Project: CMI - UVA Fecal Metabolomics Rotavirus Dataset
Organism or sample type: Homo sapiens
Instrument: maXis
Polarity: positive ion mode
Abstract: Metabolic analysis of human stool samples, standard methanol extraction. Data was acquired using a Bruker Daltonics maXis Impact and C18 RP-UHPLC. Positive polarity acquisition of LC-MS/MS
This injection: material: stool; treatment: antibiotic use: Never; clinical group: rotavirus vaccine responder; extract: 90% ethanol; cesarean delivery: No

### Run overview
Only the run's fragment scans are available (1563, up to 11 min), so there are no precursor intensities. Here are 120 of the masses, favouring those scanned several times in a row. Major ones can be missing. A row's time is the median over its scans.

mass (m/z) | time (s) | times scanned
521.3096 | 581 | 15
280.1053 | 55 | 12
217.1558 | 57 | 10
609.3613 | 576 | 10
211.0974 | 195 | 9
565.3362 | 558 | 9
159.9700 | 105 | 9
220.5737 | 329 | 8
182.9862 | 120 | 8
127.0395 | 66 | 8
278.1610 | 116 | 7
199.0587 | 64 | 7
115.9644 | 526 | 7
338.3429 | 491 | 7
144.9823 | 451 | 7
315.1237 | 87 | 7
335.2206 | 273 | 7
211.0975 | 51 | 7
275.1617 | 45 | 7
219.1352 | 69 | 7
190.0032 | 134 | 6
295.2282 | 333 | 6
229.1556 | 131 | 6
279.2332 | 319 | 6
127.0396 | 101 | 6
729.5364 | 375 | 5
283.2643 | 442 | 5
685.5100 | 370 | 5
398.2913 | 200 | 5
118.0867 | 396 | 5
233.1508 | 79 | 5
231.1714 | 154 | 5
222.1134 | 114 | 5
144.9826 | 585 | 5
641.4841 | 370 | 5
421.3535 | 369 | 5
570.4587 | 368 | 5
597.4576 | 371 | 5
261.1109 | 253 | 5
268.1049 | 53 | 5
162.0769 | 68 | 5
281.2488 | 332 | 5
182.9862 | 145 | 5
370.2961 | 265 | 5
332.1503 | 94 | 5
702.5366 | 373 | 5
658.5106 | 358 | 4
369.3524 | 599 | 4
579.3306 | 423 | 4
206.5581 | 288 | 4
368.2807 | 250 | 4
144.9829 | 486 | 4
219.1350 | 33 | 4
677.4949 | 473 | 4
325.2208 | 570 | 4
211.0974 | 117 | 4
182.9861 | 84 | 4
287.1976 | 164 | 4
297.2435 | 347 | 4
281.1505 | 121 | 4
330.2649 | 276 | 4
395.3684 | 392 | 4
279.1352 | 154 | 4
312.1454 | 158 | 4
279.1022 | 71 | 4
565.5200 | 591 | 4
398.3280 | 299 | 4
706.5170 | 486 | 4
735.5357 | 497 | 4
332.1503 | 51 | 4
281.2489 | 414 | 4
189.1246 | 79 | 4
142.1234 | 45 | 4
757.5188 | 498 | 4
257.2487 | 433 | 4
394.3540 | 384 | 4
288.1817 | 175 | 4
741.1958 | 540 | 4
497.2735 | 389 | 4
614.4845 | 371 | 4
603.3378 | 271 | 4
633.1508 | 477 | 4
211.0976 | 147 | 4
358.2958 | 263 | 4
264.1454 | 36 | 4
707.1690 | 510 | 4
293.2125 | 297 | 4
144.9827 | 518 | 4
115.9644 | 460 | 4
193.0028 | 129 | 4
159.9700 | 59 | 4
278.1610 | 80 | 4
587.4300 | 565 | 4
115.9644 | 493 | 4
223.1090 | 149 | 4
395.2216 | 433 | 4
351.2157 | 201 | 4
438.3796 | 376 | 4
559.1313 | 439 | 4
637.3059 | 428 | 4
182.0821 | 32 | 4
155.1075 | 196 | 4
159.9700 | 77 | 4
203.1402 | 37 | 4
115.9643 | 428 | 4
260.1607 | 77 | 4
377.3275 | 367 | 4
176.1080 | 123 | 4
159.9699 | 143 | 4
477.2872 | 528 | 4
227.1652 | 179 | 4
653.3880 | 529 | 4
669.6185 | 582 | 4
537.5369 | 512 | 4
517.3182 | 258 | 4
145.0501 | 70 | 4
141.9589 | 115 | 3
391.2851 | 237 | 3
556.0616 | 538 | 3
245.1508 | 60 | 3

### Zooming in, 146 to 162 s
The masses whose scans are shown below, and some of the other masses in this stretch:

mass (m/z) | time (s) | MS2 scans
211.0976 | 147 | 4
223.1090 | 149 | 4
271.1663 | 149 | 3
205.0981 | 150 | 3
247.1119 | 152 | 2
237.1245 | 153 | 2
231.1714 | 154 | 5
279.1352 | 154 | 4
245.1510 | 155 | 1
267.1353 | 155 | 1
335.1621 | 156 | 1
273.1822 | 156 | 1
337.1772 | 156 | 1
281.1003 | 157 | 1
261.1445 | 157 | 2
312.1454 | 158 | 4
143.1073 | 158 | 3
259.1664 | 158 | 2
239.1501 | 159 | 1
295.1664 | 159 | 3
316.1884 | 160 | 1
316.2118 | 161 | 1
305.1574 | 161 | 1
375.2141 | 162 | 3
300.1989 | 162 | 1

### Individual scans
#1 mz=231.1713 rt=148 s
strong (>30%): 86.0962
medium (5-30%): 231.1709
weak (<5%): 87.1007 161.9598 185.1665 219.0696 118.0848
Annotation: [M+H]+ of C11H22N2O3; probably ValylIsoleucine, CCC(C)C(NC(=O)C(N)C(C)C)C(=O)O or a near isomer. A better scan would help confirm this. Estimated probability 0.72.
Annotated peaks: 231.1709 = C11H23N2O3+ precursor; 86.0962 = C5H12N+

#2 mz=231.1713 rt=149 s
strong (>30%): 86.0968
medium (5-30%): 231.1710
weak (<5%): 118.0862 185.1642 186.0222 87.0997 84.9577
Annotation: [M+H]+ of C11H22N2O3; probably ValylIsoleucine, CCC(C)C(NC(=O)C(N)C(C)C)C(=O)O or a near isomer. Estimated probability 0.72. Likely class: Carboxylic acids and derivatives. A better scan would help confirm this.
Annotated peaks: 231.1710 = C11H23N2O3+ precursor; 86.0968 = C5H12N+

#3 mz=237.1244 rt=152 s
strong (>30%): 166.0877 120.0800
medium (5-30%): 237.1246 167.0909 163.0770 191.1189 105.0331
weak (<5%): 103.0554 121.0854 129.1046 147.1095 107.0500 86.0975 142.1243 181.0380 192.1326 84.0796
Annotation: Likely formula C12H16N2O3 ([M+H]+, ion C12H17N2O3+). Estimated probability 0.95. Likely class: Carboxylic acids and derivatives.
Possible structures for C12H16N2O3 [M+H]+ (probability): Ala-phe, CC(N)C(=O)NC(Cc1ccccc1)C(=O)O, p=29%; not listed, p=71%
Annotated peaks: 237.1246 = C12H17N2O3+ precursor; 191.1189 = C11H15N2O+; 166.0877 = C9H12NO2+; 163.0770 = C10H11O2+; 105.0331 = C7H5O+; 103.0554 = C8H7+

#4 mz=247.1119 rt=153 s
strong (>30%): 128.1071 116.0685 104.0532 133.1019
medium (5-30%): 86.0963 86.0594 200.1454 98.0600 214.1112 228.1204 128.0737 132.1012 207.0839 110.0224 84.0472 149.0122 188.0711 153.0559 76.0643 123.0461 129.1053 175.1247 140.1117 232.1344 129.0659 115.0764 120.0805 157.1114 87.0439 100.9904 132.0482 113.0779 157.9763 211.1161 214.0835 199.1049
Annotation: Tentative composition C10H19N2O3S+. Estimated probability 0.57.
Possible structures for C10H18N2O3S [M+H]+ (probability): Methionylproline, CSCCC(N)C(=O)N1CCCC1C(=O)O, p=12%; CSCCC(NC(=O)CCN1CC1)C(=O)O (in silico), p=5%; not listed, p=83%
Annotated peaks: 153.0559 = C8H9O3+; 133.1019 = C10H13+; 132.0482 = C5H10NOS+; 129.0659 = C5H9N2O2+; 128.1071 = C7H14NO+; 120.0805 = C8H10N+; 115.0764 = C6H11O2+; 104.0532 = C4H10NS+; 98.0600 = C5H8NO+; 87.0439 = C4H7O2+; 86.0963 = C5H12N+

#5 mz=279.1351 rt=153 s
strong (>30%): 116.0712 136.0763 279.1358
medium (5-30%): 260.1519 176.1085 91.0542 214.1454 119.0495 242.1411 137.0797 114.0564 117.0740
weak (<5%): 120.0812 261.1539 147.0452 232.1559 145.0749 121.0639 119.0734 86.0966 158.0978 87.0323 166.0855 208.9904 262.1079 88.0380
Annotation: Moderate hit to tyrosyl-proline, NC(Cc1ccc(O)cc1)C(=O)N1CCCC1C(=O)O; C14H18N2O4 as [M+H]+. The formula is firmer than the structure. Belongs to Organic acids and derivatives > Carboxylic acids and derivatives.
Annotated peaks: 279.1358 = C14H19N2O4+ precursor; 262.1079 = C14H16NO4+; 147.0452 = C9H7O2+; 136.0763 = C8H10NO+; 120.0812 = C8H10N+; 119.0495 = C8H7O+; 116.0712 = C5H10NO2+; 114.0564 = C5H8NO2+; 91.0542 = C7H7+; 86.0966 = C5H12N+

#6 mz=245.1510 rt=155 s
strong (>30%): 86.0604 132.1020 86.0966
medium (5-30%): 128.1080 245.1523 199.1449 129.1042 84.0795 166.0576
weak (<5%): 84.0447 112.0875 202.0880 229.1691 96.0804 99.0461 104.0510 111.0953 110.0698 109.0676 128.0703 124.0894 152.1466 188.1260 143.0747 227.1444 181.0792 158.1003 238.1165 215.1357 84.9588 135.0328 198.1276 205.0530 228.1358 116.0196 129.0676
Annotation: Likely formula C11H20N2O4 ([M+H]+, ion C11H21N2O4+). Estimated probability 0.93. Likely class: Carboxylic acids and derivatives.
Possible structures for C11H20N2O4 [M+H]+ (probability): hydroxyprolyl-l-leucine, CC(C)CC(NC(=O)C1CC(O)CN1)C(=O)O, p=21%; Hydroxyprolyl-Isoleucine, CCC(C)C(NC(=O)C1CC(O)CN1)C(=O)O, p=20%; not listed, p=59%
Annotated peaks: 245.1523 = C11H21N2O4+ precursor; 199.1449 = C10H19N2O2+; 132.1020 = C6H14NO2+; 128.1080 = C7H14NO+; 86.0966 = C5H12N+; 86.0604 = C4H8NO+; 84.0447 = C4H6NO+

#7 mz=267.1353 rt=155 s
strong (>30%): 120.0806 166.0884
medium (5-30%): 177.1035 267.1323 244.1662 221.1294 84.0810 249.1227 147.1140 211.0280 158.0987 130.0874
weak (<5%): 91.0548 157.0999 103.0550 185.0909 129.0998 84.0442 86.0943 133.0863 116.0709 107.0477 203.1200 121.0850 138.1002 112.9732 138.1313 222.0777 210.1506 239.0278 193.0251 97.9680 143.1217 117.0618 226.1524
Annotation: [M+H]+ of C13H18N2O4; probably H-Thr-Phe-OH, CC(O)C(N)C(=O)NC(Cc1ccccc1)C(=O)O or a near isomer. Estimated probability 0.77. Likely class: Carboxylic acids and derivatives.
Annotated peaks: 267.1323 = C13H19N2O4+ precursor; 221.1294 = C12H17N2O2+; 177.1035 = C10H13N2O+; 147.1140 = C6H15N2O2+; 130.0874 = C6H12NO2+; 120.0806 = C8H10N+; 91.0548 = C7H7+; 84.0810 = C5H10N+

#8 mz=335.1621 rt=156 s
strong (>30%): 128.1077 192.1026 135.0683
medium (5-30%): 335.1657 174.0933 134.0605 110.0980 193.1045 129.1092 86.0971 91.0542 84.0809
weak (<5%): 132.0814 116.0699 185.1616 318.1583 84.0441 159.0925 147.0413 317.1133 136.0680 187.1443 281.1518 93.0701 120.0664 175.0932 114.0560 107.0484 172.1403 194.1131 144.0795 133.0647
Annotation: By mass alone: 128.1077 C7H14NO+, 91.0542 C7H7+, 86.0971 C5H12N+, 84.0809 C5H10N+. No formula scored well. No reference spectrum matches.

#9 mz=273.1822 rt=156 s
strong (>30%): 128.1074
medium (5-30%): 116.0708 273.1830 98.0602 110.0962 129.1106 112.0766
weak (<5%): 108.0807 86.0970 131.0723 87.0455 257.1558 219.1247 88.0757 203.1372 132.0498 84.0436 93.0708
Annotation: Likely formula C13H24N2O4 ([M+H]+, ion C13H25N2O4+). Estimated probability 0.93. Likely class: Carboxylic acids and derivatives.
Possible structures for C13H24N2O4 [M+H]+ (probability): CC1CN(CC(=O)NC(C(=O)O)C(C)C)CC(C)O1, p=15%; not listed, p=85%
Annotated peaks: 273.1830 = C13H25N2O4+ precursor; 128.1074 = C7H14NO+; 116.0708 = C5H10NO2+; 112.0766 = C6H10NO+; 110.0962 = C7H12N+; 108.0807 = C7H10N+; 98.0602 = C5H8NO+; 86.0970 = C5H12N+

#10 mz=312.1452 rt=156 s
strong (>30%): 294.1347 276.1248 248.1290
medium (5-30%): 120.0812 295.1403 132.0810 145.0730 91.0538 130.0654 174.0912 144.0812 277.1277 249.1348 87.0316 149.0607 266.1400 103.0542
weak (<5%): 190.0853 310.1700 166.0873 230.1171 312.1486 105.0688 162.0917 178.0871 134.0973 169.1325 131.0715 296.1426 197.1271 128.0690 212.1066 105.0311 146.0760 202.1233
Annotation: Likely formula C15H21NO6 ([M+H]+, ion C15H22NO6+). Estimated probability 0.99.
Possible structures for C15H21NO6 [M+H]+ (probability): CC1OC(O)(CNC(Cc2ccccc2)C(=O)O)C(O)C1O (in silico), p=13%; not listed, p=87%
Annotated peaks: 312.1486 = C15H22NO6+ precursor; 294.1347 = C15H20NO5+; 276.1248 = C15H18NO4+; 266.1400 = C14H20NO4+; 248.1290 = C14H18NO3+; 174.0912 = C11H12NO+; 166.0873 = C9H12NO2+; 149.0607 = C9H9O2+; 144.0812 = C10H10N+; 132.0810 = C9H10N+; 130.0654 = C9H8N+; 120.0812 = C8H10N+; 103.0542 = C8H7+; 91.0538 = C7H7+

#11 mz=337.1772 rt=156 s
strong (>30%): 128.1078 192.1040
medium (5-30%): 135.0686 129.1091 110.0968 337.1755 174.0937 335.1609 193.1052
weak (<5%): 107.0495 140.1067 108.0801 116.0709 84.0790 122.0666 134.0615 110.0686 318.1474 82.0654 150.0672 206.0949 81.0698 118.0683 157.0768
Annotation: Likely formula C17H24N2O5 ([M+H]+, ion C17H25N2O5+). Estimated probability 0.92. Likely class: Carboxylic acids and derivatives.
Annotated peaks: 337.1755 = C17H25N2O5+ precursor; 140.1067 = C8H14NO+; 135.0686 = C8H9NO+•; 128.1078 = C7H14NO+; 110.0968 = C7H12N+; 107.0495 = C7H7O+

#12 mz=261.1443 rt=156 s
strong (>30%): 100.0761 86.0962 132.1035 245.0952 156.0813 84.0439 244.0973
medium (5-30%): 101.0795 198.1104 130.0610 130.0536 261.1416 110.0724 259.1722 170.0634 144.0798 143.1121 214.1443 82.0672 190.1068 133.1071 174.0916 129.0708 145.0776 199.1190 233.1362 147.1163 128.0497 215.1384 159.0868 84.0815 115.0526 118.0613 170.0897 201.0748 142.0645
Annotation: The ion is C11H21N2O5+. A better scan would help confirm this.

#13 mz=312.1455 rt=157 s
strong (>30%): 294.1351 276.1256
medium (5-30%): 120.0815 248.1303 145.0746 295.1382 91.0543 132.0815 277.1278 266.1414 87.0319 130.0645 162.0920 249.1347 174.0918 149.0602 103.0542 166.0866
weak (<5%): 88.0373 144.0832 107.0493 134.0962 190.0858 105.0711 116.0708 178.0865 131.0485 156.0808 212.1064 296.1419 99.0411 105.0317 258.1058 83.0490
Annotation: Likely formula C15H21NO6 ([M+H]+, ion C15H22NO6+). Estimated probability 0.99.
Possible structures for C15H21NO6 [M+H]+ (probability): CC1OC(O)(CNC(Cc2ccccc2)C(=O)O)C(O)C1O (in silico), p=13%; not listed, p=87%
Annotated peaks: 294.1351 = C15H20NO5+; 276.1256 = C15H18NO4+; 248.1303 = C14H18NO3+; 174.0918 = C11H12NO+; 166.0866 = C9H12NO2+; 162.0920 = C10H12NO+; 149.0602 = C9H9O2+; 134.0962 = C9H12N+; 132.0815 = C9H10N+; 120.0815 = C8H10N+; 107.0493 = C7H7O+; 103.0542 = C8H7+; 91.0543 = C7H7+

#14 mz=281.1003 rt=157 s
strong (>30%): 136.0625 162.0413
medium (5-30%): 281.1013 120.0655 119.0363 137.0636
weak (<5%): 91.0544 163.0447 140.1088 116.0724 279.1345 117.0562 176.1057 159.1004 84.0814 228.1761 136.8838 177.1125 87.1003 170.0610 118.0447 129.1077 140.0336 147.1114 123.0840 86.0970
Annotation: Tentatively 3-hydroxy-2-(7H-purin-6-ylcarbamoylamino)butanoic acid, CC(O)C(NC(=O)Nc1ncnc2nc[nH]c12)C(=O)O (C10H12N6O4, [M+H]+). Estimated probability 0.62.
Possible structures for C10H12N6O4 [M+H]+ (probability): 3-hydroxy-2-(7H-purin-6-ylcarbamoylamino)butanoic acid, CC(O)C(NC(=O)Nc1ncnc2nc[nH]c12)C(=O)O, p=62%; not listed, p=38%
Annotated peaks: 281.1013 = C10H13N6O4+ precursor; 162.0413 = C6H4N5O+; 136.0625 = C5H6N5+; 120.0655 = C4H10NO3+; 119.0363 = C5H3N4+

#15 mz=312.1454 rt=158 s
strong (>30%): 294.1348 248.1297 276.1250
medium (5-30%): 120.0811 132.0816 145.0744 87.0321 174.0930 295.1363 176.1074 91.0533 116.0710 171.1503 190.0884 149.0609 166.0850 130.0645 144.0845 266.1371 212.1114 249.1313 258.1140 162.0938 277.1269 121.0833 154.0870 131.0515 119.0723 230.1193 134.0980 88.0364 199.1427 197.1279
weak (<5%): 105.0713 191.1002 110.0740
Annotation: Likely formula C15H21NO6 ([M+H]+, ion C15H22NO6+). Estimated probability 0.97.
Possible structures for C15H21NO6 [M+H]+ (probability): CC1OC(O)(CNC(Cc2ccccc2)C(=O)O)C(O)C1O (in silico), p=13%; not listed, p=87%
Annotated peaks: 294.1348 = C15H20NO5+; 276.1250 = C15H18NO4+; 258.1140 = C15H16NO3+; 248.1297 = C14H18NO3+; 230.1193 = C14H16NO2+; 176.1074 = C11H14NO+; 174.0930 = C11H12NO+; 154.0870 = C8H12NO2+; 149.0609 = C9H9O2+; 132.0816 = C9H10N+; 120.0811 = C8H10N+; 116.0710 = C5H10NO2+

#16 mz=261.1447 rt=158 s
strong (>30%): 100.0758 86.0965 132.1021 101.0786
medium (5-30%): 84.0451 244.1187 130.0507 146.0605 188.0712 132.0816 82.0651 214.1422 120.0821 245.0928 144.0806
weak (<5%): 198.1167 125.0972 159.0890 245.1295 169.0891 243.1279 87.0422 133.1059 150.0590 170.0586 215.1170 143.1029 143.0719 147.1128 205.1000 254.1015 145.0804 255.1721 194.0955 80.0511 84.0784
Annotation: Likely formula C11H20N2O5 ([M+H]+, ion C11H21N2O5+). Estimated probability 0.98.
Possible structures for C11H20N2O5 [M+H]+ (probability): gamma-Glutamylleucine, CC(C)CC(NC(=O)CCC(N)C(=O)O)C(=O)O, p=22%; gamma-Glu-Ile, CCC(C)C(NC(=O)CCC(N)C(=O)O)C(=O)O, p=15%; 2-[[(4S)-4-amino-4-carboxybutanoyl]amino]hexanoic acid, CCCCC(NC(=O)CCC(N)C(=O)O)C(=O)O, p=5%; not listed, p=58%
Annotated peaks: 244.1187 = C11H18NO5+; 146.0605 = C9H8NO+; 144.0806 = C10H10N+; 132.1021 = C6H14NO2+; 132.0816 = C9H10N+; 130.0507 = C5H8NO3+; 125.0972 = C8H13O+; 120.0821 = C8H10N+; 100.0758 = C5H10NO+; 86.0965 = C5H12N+; 84.0451 = C4H6NO+; 82.0651 = C5H8N+

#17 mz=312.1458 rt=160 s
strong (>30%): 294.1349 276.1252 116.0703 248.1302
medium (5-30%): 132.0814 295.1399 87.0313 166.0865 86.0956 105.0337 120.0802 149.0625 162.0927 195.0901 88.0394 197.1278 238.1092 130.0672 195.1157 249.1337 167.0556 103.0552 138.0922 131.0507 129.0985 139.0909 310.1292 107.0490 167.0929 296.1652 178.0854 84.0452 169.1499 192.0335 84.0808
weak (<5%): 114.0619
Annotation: Likely formula C15H21NO6 ([M+H]+, ion C15H22NO6+). Estimated probability 0.91.
Annotated peaks: 294.1349 = C15H20NO5+; 276.1252 = C15H18NO4+; 248.1302 = C14H18NO3+; 238.1092 = C12H16NO4+; 195.0901 = C10H13NO3+•; 167.0929 = C6H15O5+; 167.0556 = C5H11O6+; 166.0865 = C9H12NO2+; 162.0927 = C10H12NO+; 138.0922 = C8H12NO+; 132.0814 = C9H10N+; 116.0703 = C5H10NO2+; 107.0490 = C7H7O+; 105.0337 = C7H5O+; 103.0552 = C8H7+; 88.0394 = C3H6NO2+; 84.0808 = C5H10N+; 84.0452 = C4H6NO+

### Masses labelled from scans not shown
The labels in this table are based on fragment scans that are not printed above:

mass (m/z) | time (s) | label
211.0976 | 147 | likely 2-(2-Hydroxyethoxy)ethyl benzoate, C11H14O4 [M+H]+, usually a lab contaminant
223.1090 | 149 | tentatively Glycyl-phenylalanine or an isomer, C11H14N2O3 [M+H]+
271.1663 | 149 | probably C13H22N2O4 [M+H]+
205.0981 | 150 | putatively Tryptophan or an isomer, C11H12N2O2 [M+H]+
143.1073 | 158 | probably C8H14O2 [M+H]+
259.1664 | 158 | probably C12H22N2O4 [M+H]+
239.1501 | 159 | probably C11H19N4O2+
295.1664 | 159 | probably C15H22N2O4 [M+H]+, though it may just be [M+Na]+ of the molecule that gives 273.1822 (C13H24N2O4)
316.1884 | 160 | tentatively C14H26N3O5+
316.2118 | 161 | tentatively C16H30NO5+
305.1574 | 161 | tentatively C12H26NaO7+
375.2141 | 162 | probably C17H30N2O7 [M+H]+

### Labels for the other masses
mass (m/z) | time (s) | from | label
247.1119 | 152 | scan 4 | tentatively C10H19N2O3S+
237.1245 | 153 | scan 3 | probably C12H16N2O3 [M+H]+
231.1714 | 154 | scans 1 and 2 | likely ValylIsoleucine or an isomer, C11H22N2O3 [M+H]+
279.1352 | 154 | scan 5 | tentatively tyrosyl-proline or an isomer, C14H18N2O4 [M+H]+
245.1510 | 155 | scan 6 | probably C11H20N2O4 [M+H]+
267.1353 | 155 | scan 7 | likely H-Thr-Phe-OH or an isomer, C13H18N2O4 [M+H]+
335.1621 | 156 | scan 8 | unknown
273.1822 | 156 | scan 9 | probably C13H24N2O4 [M+H]+
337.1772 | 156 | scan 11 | probably C17H24N2O5 [M+H]+
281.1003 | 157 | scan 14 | tentatively 3-hydroxy-2-(7H-purin-6-ylcarbamoylamino)butanoic acid, C10H12N6O4 [M+H]+
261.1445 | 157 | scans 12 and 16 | probably C11H20N2O5 [M+H]+
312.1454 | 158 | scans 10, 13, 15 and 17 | probably C15H21NO6 [M+H]+
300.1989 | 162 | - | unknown